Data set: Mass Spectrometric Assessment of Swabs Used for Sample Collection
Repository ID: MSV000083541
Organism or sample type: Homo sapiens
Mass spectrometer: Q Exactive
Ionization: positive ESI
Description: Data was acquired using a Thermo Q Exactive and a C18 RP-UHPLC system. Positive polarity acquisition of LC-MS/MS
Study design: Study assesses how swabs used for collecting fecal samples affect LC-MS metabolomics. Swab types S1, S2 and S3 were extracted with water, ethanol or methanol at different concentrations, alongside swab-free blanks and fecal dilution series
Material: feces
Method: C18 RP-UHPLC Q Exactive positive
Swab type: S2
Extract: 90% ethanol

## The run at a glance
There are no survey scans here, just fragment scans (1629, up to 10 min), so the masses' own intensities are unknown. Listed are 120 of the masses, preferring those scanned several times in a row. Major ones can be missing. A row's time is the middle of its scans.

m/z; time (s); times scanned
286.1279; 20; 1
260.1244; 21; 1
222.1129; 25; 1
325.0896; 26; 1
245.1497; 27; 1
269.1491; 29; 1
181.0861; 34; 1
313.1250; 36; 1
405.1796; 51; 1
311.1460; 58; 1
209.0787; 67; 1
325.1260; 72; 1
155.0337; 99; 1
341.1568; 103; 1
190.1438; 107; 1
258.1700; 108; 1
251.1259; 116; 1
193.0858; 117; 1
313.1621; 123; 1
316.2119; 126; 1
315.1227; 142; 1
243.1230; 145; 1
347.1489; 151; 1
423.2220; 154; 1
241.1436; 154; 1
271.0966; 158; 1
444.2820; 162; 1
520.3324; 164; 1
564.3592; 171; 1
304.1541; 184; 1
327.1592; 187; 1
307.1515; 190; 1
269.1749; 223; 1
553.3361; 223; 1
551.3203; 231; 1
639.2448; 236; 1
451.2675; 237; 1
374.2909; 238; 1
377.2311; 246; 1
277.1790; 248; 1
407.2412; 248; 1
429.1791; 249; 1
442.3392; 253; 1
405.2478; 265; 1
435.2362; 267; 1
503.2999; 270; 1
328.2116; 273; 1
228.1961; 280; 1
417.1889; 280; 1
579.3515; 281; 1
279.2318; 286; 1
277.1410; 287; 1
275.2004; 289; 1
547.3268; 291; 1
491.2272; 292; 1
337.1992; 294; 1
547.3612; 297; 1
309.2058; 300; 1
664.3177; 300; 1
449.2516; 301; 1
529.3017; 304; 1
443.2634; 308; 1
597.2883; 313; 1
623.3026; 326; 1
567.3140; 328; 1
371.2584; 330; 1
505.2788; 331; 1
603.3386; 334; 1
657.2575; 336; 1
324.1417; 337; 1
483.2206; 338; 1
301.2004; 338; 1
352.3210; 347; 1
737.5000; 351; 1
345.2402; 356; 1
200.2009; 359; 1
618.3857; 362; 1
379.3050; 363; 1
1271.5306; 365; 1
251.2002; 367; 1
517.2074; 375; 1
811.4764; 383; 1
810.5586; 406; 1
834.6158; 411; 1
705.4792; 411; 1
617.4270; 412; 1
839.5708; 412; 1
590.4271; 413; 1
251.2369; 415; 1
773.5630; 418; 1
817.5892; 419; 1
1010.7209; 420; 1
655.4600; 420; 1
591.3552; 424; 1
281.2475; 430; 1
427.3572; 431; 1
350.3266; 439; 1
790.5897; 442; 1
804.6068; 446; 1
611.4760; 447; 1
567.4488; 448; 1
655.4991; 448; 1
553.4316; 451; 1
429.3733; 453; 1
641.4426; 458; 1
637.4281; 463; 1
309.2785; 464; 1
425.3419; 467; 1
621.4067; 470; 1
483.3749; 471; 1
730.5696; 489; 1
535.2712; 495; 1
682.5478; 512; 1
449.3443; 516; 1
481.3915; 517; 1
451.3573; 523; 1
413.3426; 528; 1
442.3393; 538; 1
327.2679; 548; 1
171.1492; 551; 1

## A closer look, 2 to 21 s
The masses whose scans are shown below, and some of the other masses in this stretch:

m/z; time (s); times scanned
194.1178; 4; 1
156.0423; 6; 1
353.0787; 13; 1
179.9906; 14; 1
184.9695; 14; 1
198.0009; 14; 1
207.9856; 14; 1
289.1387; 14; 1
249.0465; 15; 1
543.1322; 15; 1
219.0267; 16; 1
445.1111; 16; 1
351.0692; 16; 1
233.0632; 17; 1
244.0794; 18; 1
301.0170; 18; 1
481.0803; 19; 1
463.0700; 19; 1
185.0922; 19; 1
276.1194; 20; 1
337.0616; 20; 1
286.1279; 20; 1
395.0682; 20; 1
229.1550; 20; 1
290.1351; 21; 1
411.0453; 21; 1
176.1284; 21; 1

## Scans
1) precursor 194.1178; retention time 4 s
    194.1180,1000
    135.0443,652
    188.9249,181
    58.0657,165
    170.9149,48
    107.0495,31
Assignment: [M]+ of C11H16NO2; a weak lead is (4-carboxyphenyl)methyl-trimethylazanium, C[N+](C)(C)Cc1ccc(C(=O)O)cc1 or something close to it. Confidence 0.52. Class: Benzene and substituted derivatives.
Peak assignments:
  58.0657 = C3H8N+
  107.0495 = C7H7O+ loss of C4H9NO
  135.0443 = C8H7O2+ loss of C3H9N
  194.1180 = C11H16NO2+ precursor
Chance of each structure for C11H16NO2 [M]+:
  (4-carboxyphenyl)methyl-trimethylazanium, C[N+](C)(C)Cc1ccc(C(=O)O)cc1: 0.39
  (3-carboxyphenyl)methyl-trimethylazanium, C[N+](C)(C)Cc1cccc(C(=O)O)c1: 0.03
  other: 0.58

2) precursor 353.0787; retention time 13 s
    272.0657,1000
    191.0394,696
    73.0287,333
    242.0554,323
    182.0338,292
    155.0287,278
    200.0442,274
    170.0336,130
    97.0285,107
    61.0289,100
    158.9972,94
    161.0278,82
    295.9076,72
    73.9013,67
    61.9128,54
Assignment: Low-mass fragments fit 97.0285 C5H5O2+, 73.0287 C3H5O2+, 61.0289 C2H5O2+. Formula: undetermined. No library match.

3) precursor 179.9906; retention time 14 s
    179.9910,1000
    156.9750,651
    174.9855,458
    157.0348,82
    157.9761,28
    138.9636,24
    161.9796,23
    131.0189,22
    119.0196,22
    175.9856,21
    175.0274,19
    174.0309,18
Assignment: Likely inorganic or metal-containing ion. Confidence 0.80.

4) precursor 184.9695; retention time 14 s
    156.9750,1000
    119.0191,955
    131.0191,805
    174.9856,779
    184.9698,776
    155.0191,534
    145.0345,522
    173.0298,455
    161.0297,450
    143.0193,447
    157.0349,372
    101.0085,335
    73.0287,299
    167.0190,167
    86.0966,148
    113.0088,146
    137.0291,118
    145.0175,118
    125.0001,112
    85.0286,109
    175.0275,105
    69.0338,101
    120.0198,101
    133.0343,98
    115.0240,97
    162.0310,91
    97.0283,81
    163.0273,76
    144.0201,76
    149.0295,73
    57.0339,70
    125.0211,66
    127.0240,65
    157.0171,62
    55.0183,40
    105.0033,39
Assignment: Precursor loses CO to 156.9750. Formula: undetermined. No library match.

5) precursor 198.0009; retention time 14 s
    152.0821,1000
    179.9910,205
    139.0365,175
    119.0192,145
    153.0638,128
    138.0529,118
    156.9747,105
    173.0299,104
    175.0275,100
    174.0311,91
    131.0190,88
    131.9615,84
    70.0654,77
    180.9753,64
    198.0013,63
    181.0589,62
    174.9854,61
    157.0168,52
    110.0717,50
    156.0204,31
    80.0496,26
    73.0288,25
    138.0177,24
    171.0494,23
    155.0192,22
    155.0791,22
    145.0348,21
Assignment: Precursor loses H2O to 179.9910. Formula: undetermined. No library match.

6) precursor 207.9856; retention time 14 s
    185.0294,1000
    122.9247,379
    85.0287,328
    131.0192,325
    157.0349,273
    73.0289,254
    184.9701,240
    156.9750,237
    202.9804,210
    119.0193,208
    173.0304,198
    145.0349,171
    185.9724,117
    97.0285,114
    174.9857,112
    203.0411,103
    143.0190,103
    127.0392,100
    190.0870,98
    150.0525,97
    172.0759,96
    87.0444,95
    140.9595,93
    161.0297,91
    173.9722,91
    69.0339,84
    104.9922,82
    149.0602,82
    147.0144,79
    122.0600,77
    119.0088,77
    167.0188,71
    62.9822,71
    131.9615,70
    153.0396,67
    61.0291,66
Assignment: Likely inorganic or metal-containing ion. This scan alone may not settle the call. Confidence 0.78.

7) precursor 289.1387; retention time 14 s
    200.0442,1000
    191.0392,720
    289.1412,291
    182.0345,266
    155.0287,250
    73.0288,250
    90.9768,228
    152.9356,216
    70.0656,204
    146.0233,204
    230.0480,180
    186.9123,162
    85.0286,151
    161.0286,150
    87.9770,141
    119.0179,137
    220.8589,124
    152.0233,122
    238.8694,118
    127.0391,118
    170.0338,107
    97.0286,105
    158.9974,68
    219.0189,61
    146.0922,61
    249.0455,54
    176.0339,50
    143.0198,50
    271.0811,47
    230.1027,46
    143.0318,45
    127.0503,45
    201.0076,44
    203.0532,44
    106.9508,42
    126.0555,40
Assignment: Low-mass fragments fit 146.0922 C5H12N3O2+, 127.0391 C6H7O3+, 97.0286 C5H5O2+, 85.0286 C4H5O2+, 73.0288 C3H5O2+, 70.0656 C4H8N+. Often a marker: 70.0656 (proline immonium); isomers are possible. Formula: undetermined. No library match.

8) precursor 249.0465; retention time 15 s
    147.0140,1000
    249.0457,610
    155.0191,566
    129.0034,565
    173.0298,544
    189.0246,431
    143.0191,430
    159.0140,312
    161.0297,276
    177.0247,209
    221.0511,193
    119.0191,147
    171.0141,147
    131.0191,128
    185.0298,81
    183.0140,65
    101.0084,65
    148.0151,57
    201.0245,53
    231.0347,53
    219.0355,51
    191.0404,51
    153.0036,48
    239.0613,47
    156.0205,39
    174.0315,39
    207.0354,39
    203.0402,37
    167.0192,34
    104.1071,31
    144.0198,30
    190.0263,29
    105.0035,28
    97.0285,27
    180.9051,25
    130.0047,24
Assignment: Precursor loses CO to 221.0511, C2H4O2 to 189.0246. Formula: undetermined. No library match.

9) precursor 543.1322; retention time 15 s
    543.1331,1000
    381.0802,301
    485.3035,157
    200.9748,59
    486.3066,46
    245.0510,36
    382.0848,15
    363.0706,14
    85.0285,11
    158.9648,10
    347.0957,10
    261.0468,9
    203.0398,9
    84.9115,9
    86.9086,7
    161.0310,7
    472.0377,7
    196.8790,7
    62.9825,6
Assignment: C21H28NaO15+; most likely C21H28O15 as [M+Na]+. No structure assigned. This scan alone may not settle the call. Confidence 0.88.
Peak assignments:
  245.0510 = C6H13O10+
  363.0706 = C15H16NaO9+
  381.0802 = C15H18NaO10+
  543.1331 = C21H28NaO15+ precursor

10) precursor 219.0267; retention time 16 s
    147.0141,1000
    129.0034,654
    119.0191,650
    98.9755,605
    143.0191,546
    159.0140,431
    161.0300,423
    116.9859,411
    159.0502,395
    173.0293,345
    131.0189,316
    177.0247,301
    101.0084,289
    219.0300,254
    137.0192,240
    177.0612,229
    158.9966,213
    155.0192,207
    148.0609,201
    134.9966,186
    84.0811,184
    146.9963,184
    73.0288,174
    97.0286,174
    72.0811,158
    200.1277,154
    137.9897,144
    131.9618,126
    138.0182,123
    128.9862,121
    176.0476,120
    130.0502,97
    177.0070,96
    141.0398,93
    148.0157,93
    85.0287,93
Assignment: Low-mass fragments fit 130.0502 C5H8NO3+, 97.0286 C5H5O2+, 85.0287 C4H5O2+, 73.0288 C3H5O2+. Formula: undetermined. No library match.

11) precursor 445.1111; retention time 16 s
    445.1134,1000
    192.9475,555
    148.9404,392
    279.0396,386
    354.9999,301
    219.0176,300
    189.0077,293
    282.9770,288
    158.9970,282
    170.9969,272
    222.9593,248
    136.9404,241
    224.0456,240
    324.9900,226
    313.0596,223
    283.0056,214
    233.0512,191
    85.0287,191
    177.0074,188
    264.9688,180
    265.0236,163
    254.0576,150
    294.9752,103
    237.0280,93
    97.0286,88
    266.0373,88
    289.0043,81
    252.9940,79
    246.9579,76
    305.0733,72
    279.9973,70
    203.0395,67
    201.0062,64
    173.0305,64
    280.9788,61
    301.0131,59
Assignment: Low-mass fragments fit 97.0286 C5H5O2+, 85.0287 C4H5O2+. Formula: undetermined. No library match.

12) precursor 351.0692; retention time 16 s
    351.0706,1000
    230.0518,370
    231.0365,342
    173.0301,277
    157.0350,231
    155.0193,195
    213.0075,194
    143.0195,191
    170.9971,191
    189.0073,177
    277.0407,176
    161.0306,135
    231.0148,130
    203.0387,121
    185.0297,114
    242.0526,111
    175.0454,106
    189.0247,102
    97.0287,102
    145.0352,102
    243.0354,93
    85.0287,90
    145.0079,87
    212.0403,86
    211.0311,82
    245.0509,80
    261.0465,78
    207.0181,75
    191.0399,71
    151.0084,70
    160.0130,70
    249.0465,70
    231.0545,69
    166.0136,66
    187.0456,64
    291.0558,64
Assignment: Low-mass fragments fit 97.0287 C5H5O2+, 85.0287 C4H5O2+. Formula: undetermined. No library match.

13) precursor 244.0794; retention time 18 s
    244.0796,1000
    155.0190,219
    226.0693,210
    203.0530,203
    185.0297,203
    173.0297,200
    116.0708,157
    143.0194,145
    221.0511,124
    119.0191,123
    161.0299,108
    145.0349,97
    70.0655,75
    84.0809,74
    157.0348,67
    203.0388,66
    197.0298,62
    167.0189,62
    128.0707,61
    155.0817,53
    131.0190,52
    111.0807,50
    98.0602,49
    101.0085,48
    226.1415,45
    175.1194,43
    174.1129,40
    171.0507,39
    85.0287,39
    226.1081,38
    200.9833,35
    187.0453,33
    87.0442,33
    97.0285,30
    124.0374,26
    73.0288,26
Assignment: Ion formula probably C8H15NNaO6+. Confidence 0.60.
Peak assignments:
  70.0655 = C4H8N+
  73.0288 = C3H5O2+
  84.0809 = C5H10N+
  85.0287 = C4H5O2+
  87.0442 = C4H7O2+
  97.0285 = C5H5O2+
  98.0602 = C5H8NO+
  111.0807 = C7H11O+
  116.0708 = C5H10NO2+
  124.0374 = C4H7NNaO2+
  128.0707 = C6H10NO2+
  203.0530 = C6H12NaO6+ loss of C2H3N
  226.0693 = C8H13NNaO5+ loss of H2O
  244.0796 = C8H15NNaO6+ precursor

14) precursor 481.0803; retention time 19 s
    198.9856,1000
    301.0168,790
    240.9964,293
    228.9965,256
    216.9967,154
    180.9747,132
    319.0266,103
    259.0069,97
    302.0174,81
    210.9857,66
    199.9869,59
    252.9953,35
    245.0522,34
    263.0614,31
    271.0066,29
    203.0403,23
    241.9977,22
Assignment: Precursor loses C6H10O5 to 319.0266, C6H12O6 to 301.0168. Formula: undetermined. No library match.

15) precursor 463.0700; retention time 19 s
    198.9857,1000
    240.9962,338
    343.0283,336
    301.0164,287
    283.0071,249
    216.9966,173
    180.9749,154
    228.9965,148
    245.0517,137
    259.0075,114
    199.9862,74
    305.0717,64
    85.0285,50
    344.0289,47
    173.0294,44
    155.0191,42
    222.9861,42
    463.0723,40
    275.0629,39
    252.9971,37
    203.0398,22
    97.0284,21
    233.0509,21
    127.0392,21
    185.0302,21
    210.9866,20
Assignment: Precursor loses C6H10O5 to 301.0164, C6H12O6 to 283.0071. Formula: undetermined. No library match.

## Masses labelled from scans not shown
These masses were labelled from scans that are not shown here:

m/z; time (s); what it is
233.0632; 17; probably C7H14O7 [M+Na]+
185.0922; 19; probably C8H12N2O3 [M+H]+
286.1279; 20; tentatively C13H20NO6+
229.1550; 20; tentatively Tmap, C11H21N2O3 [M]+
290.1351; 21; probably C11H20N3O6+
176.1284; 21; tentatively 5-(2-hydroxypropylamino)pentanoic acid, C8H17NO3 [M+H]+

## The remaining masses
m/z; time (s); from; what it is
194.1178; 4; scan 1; tentatively (4-carboxyphenyl)methyl-trimethylazanium or an isomer, C11H16NO2 [M]+, usually a lab contaminant
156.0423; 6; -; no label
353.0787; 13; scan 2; no label
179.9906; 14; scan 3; probably an inorganic or metal-containing ion
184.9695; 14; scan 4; no label
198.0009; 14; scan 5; no label
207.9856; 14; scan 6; probably an inorganic or metal-containing ion
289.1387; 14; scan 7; no label
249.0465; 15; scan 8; no label
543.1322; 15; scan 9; probably C21H28O15 [M+Na]+
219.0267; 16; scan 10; no label
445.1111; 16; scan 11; no label
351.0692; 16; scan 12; no label
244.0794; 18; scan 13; tentatively C8H15NNaO6+
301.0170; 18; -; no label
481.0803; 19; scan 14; no label
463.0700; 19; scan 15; no label
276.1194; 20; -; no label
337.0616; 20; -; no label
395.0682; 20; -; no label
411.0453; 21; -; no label